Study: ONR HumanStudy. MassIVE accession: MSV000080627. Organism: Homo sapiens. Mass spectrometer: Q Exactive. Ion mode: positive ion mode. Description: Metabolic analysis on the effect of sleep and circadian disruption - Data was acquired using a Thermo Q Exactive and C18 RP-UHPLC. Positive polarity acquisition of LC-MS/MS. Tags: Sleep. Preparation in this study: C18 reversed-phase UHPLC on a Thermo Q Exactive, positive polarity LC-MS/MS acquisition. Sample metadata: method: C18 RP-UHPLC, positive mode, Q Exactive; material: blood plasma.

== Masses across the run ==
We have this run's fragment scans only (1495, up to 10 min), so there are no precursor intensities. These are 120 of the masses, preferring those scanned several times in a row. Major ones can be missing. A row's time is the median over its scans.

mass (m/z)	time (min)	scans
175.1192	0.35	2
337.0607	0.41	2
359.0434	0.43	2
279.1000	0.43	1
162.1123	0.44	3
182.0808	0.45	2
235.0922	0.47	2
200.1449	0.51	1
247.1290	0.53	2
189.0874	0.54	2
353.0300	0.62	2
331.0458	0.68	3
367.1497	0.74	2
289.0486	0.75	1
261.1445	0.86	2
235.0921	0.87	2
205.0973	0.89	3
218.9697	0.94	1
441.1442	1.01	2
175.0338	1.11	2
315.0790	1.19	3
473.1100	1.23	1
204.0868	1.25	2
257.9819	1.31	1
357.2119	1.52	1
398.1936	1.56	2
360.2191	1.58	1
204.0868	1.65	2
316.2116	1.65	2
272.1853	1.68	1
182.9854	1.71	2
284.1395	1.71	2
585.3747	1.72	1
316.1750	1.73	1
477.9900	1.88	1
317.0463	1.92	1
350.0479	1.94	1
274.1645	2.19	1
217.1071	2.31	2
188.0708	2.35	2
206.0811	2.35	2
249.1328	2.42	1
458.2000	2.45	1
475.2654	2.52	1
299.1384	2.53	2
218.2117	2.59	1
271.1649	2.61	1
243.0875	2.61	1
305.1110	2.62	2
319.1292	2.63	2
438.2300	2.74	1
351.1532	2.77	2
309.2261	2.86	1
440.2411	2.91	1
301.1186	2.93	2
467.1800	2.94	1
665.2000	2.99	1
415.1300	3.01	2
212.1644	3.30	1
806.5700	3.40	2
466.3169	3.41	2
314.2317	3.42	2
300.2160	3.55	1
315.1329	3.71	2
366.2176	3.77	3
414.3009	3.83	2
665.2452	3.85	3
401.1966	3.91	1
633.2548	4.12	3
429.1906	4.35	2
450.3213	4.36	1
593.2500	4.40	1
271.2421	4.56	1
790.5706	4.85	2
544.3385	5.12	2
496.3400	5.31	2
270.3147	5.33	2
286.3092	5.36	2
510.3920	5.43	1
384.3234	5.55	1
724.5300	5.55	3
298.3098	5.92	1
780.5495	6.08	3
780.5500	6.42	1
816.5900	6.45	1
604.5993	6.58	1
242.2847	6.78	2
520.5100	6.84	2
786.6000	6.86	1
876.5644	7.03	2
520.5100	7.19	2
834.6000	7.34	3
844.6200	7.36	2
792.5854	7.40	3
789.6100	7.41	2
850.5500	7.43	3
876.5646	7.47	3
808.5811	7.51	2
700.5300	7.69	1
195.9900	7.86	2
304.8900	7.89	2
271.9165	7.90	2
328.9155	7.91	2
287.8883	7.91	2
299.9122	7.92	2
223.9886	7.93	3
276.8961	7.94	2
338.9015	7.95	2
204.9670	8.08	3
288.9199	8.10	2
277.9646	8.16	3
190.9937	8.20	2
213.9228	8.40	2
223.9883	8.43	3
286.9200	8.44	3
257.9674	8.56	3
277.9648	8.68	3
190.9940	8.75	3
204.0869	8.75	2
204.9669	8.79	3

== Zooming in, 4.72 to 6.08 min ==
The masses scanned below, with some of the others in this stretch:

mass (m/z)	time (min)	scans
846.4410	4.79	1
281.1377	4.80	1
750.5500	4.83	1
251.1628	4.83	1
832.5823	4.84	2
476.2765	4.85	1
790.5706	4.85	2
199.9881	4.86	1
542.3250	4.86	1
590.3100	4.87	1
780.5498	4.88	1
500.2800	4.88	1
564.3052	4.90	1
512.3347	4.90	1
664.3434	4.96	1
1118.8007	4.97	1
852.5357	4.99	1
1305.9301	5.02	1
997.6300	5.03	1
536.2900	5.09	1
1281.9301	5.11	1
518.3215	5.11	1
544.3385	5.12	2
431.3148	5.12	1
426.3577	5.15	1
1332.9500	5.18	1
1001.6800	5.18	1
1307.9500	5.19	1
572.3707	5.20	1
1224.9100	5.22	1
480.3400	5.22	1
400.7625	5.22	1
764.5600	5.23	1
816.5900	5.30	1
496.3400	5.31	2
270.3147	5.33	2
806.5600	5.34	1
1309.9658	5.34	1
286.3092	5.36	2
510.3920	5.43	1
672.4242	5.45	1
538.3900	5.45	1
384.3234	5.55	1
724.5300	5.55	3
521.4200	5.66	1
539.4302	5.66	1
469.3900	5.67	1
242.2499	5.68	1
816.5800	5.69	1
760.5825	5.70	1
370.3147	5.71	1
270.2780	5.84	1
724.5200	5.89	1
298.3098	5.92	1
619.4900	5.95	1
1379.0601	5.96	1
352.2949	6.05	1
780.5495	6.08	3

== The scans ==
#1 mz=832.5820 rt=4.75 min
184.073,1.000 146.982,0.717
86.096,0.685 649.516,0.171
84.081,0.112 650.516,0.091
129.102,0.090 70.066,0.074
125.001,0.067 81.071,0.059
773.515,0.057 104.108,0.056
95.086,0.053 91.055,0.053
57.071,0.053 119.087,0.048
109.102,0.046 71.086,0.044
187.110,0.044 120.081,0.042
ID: Best ion formula, uncertain: C46H84NNaO8P+. Estimated probability 0.57. Likely class: Glycerophospholipids.
Peak assignments: 187.110: C11H16NaO+; 146.982: C2H5NaO4P+; 120.081: C8H10N+; 109.102: C8H13+; 104.108: C5H14NO+; 95.086: C7H11+; 91.055: C7H7+; 86.096: C5H12N+; 84.081: C5H10N+; 81.071: C6H9+; 71.086: C5H11+; 70.066: C4H8N+; 57.071: C4H9+

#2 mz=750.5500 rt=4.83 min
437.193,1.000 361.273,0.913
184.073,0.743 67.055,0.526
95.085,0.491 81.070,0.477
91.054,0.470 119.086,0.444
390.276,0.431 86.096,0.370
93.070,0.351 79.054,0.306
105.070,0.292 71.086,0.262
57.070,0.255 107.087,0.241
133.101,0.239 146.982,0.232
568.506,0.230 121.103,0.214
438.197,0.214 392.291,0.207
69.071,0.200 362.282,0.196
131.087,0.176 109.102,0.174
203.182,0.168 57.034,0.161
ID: Fragments with one fitting formula: 133.101 C10H13+, 119.086 C9H11+, 105.070 C8H9+, 95.085 C7H11+, 93.070 C7H9+, 91.054 C7H7+, 86.096 C5H12N+, 81.070 C6H9+, 79.054 C6H7+, 71.086 C5H11+, 69.071 C5H9+, 67.055 C5H7+, 57.070 C4H9+, 57.034 C3H5O+. No confident formula. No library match.

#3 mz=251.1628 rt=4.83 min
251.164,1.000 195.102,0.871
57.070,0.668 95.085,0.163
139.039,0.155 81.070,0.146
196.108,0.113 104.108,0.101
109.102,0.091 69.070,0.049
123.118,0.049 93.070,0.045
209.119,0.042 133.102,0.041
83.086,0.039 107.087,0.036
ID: [M+H]+ of C15H22O3; best candidate, uncertain: 3,5-Di-Tert-Butyl-4-Hydroxybenzoic Acid, CC(C)(C)c1cc(C(=O)O)cc(C(C)(C)C)c1O. Estimated probability 0.67. Likely class: Benzene and substituted derivatives.
Possible structures for C15H22O3 [M+H]+ (probability): 67% 3,5-Di-Tert-Butyl-4-Hydroxybenzoic Acid, CC(C)(C)c1cc(C(=O)O)cc(C(C)(C)C)c1O; 33% not listed
Peak assignments: 251.164: precursor; 195.102: C11H15O3+; 139.039: C7H7O3+; 133.102: C10H13+; 123.118: C9H15+; 95.085: C7H11+; 93.070: C7H9+; 83.086: C6H11+; 81.070: C6H9+; 69.070: C5H9+; 57.070: C4H9+

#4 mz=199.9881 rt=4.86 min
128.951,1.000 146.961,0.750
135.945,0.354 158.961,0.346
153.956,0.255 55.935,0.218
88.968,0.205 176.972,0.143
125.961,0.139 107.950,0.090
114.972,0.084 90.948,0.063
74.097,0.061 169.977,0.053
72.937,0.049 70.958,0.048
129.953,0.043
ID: Reads as inorganic or metal-containing ion. Estimated probability 0.80.

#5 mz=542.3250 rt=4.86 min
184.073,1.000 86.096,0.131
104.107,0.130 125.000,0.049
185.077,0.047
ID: Likely the lipid LPC 20:5 (C28H48NO7P, [M+H]+). Estimated probability 0.82.
Peak assignments: 184.073: C5H15NO4P+; 125.000: C2H6O4P+; 104.107: C5H14NO+; 86.096: C5H12N+

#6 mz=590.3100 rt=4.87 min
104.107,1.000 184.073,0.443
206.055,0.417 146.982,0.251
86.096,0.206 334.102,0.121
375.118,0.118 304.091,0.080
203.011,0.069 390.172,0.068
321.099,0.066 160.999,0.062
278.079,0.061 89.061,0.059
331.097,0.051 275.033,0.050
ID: Fragments with one fitting formula: 104.107 C5H14NO+, 89.061 C4H9O2+, 86.096 C5H12N+. No confident formula. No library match.

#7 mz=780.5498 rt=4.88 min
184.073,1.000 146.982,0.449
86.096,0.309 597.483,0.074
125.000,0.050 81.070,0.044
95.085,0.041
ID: Tentatively the lipid PC 36:5 (C44H78NO8P, [M+H]+). Estimated probability 0.68.
Peak assignments: 597.483: C32H70O7P+; 184.073: C5H15NO4P+; 125.000: C2H6O4P+; 95.085: C7H11+; 86.096: C5H12N+; 81.070: C6H9+

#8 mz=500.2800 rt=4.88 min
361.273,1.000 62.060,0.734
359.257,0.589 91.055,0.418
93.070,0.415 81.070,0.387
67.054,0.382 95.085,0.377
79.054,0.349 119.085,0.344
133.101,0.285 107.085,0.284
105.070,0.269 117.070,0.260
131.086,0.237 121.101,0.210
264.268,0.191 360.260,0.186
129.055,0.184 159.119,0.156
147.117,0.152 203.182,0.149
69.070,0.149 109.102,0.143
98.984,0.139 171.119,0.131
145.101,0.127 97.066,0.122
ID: Best ion formula, uncertain: C25H43NO7P+. Estimated probability 0.65.
Peak assignments: 361.273: C23H37O3+; 359.257: C23H35O3+; 264.268: C18H34N+; 147.117: C11H15+; 145.101: C11H13+; 133.101: C10H13+; 131.086: C10H11+; 129.055: C6H9O3+; 121.101: C9H13+; 119.085: C9H11+; 117.070: C9H9+; 107.085: C8H11+; 105.070: C8H9+; 98.984: H4O4P+; 97.066: C6H9O+; 95.085: C7H11+; 93.070: C7H9+; 91.055: C7H7+; 81.070: C6H9+; 79.054: C6H7+; 69.070: C5H9+; 67.054: C5H7+; 62.060: C2H8NO+

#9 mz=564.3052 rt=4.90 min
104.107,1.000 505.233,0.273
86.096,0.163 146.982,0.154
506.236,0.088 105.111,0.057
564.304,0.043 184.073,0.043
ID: Elutes with scan 5, and together they fit one molecule, C28H48NO7P, as [M+H]+ there and [M+Na]+ here. Tentatively the lipid LPC 20:5 (C28H48NO7P, [M+Na]+). Estimated probability 0.50.
Peak assignments: 564.304: precursor; 505.233: C25H39NaO7P+; 146.982: C2H5NaO4P+; 104.107: C5H14NO+; 86.096: C5H12N+

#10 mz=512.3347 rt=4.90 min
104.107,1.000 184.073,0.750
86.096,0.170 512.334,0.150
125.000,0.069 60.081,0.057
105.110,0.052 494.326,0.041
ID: Tentatively the lipid LPC 16:0;O (C24H50NO8P, [M+H]+). Estimated probability 0.99.
Peak assignments: 512.334: precursor; 494.326: C24H49NO7P+; 184.073: C5H15NO4P+; 125.000: C2H6O4P+; 104.107: C5H14NO+; 86.096: C5H12N+; 60.081: C3H10N+

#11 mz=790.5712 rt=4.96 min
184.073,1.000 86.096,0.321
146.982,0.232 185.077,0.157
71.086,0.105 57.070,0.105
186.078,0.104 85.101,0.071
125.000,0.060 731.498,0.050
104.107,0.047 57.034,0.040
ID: Best ion formula, uncertain: C44H82NNaO7P+. Estimated probability 0.56. Likely class: Glycerophospholipids.
Peak assignments: 731.498: C41H73NaO7P+; 146.982: C2H5NaO4P+; 104.107: C5H14NO+; 86.096: C5H12N+; 85.101: C6H13+; 71.086: C5H11+; 57.070: C4H9+; 57.034: C3H5O+

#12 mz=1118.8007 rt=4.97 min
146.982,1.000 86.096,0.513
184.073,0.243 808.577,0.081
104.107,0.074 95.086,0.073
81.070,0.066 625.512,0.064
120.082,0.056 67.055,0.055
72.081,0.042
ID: Fragments with one fitting formula: 104.107 C5H14NO+, 95.086 C7H11+, 86.096 C5H12N+, 81.070 C6H9+, 67.055 C5H7+. No confident formula. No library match.

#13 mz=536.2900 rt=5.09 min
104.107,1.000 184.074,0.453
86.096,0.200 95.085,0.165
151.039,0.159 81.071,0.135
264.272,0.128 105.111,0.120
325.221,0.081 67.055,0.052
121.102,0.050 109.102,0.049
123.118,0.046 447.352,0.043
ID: Fragments with one fitting formula: 104.107 C5H14NO+, 95.085 C7H11+, 86.096 C5H12N+, 81.071 C6H9+, 67.055 C5H7+. No confident formula. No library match.

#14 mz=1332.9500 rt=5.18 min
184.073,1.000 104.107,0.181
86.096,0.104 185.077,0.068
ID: Fragments with one fitting formula: 104.107 C5H14NO+, 86.096 C5H12N+. No confident formula. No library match.

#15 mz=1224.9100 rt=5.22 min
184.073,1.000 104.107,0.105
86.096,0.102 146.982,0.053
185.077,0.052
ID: Fragments with one fitting formula: 104.107 C5H14NO+, 86.096 C5H12N+. No confident formula. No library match.

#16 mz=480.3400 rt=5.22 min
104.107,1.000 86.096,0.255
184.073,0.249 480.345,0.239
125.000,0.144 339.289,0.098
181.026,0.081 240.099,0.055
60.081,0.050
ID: Fragments with one fitting formula: 104.107 C5H14NO+, 86.096 C5H12N+. No confident formula. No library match.

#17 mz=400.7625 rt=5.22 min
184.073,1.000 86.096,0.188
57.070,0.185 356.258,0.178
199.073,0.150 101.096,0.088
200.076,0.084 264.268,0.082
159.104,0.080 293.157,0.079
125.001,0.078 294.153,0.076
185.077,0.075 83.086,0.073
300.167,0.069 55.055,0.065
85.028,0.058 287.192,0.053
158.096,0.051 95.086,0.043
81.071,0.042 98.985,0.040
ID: Fragments with one fitting formula: 158.096 C11H12N+, 86.096 C5H12N+, 85.028 C4H5O2+, 83.086 C6H11+, 57.070 C4H9+, 55.055 C4H7+. No confident formula. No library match.

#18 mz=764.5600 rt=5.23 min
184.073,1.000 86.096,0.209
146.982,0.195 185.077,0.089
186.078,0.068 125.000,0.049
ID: Best ion formula, uncertain: C42H80NNaO7P+. Estimated probability 0.85.
Peak assignments: 146.982: C2H5NaO4P+; 86.096: C5H12N+

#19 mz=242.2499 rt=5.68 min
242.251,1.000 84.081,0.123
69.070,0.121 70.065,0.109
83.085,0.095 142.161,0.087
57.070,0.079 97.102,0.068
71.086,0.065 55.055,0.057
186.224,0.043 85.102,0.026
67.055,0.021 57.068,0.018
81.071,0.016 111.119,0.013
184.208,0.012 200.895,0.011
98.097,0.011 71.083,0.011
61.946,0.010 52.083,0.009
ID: Fragments with one fitting formula: 98.097 C6H12N+, 97.102 C7H13+, 85.102 C6H13+, 84.081 C5H10N+, 71.086 C5H11+, 70.065 C4H8N+, 69.070 C5H9+, 57.070 C4H9+, 55.055 C4H7+. No confident formula. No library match.

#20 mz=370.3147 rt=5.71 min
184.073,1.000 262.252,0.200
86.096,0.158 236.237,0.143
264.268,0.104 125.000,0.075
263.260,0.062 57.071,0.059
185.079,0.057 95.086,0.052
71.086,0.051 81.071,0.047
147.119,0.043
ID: Fragments with one fitting formula: 95.086 C7H11+, 86.096 C5H12N+, 71.086 C5H11+, 57.071 C4H9+. No confident formula. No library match.

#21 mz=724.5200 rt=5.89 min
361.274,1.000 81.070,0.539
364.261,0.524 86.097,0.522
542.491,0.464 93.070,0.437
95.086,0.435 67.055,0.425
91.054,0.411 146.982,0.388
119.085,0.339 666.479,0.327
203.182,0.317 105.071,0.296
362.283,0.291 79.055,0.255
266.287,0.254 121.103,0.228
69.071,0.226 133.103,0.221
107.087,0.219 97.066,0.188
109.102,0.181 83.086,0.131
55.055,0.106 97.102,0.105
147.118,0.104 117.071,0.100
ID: Fragments with one fitting formula: 119.085 C9H11+, 117.071 C9H9+, 97.102 C7H13+, 97.066 C6H9O+, 95.086 C7H11+, 93.070 C7H9+, 91.054 C7H7+, 86.097 C5H12N+, 83.086 C6H11+, 81.070 C6H9+, 79.055 C6H7+, 69.071 C5H9+, 67.055 C5H7+, 55.055 C4H7+. No confident formula. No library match.

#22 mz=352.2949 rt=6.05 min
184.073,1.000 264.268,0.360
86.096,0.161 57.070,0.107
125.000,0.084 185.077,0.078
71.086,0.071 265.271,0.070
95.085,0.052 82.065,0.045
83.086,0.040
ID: Fragments with one fitting formula: 95.085 C7H11+, 86.096 C5H12N+, 71.086 C5H11+, 57.070 C4H9+. No confident formula. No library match.

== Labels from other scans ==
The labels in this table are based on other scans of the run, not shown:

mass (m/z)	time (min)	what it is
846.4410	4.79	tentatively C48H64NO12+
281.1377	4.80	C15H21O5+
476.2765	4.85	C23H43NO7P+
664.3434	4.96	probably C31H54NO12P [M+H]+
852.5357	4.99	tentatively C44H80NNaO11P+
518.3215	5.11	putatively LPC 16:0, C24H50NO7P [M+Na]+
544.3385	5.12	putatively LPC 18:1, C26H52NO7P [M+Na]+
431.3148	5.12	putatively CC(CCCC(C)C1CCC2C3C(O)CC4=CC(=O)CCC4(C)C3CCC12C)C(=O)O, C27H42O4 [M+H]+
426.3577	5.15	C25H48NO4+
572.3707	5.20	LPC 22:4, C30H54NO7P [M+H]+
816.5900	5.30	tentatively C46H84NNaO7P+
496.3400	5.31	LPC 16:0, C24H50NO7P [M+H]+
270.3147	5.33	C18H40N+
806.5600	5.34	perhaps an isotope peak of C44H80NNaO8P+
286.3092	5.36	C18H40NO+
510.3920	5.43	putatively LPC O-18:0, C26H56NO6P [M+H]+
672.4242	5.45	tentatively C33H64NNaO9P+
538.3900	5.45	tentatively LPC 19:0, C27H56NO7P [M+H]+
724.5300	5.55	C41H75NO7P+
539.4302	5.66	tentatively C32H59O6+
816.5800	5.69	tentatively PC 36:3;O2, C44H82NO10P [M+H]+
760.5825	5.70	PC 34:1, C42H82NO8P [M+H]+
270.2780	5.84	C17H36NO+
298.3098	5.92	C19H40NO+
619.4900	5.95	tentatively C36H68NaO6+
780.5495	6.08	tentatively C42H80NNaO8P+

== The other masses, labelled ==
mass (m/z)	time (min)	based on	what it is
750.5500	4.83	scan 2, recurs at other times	unknown (perhaps background, or a peak's tail)
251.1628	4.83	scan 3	tentatively 3,5-Di-Tert-Butyl-4-Hydroxybenzoic Acid, C15H22O3 [M+H]+, usually a lab contaminant
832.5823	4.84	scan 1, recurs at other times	tentatively C46H84NNaO8P+ (perhaps background, or a peak's tail)
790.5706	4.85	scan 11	tentatively C44H82NNaO7P+
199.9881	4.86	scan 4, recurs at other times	probably an inorganic or metal-containing ion (perhaps background, or a peak's tail)
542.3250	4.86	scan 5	likely LPC 20:5, C28H48NO7P [M+H]+
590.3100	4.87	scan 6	unknown
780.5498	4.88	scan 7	tentatively PC 36:5, C44H78NO8P [M+H]+
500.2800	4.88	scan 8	tentatively C25H43NO7P+
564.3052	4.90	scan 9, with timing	probably [M+Na]+ of the molecule that gives 542.3250 (likely LPC 20:5)
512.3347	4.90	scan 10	tentatively LPC 16:0;O, C24H50NO8P [M+H]+
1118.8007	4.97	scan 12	unknown
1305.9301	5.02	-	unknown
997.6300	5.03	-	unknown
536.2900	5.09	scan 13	unknown
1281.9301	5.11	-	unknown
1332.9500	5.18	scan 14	unknown
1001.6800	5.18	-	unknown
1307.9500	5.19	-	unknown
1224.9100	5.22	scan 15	unknown
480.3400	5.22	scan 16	unknown
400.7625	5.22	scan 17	unknown
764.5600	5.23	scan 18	tentatively C42H80NNaO7P+
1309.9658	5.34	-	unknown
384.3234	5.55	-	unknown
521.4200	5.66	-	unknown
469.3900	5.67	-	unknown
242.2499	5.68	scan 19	unknown
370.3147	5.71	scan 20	unknown
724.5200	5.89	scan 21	unknown
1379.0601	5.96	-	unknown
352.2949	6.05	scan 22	unknown

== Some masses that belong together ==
- At 4.86 min, 2 masses probably come from one molecule, likely LPC 20:5 (C28H48NO7P): 542.3250 [M+H]+ and 564.3052 [M+Na]+.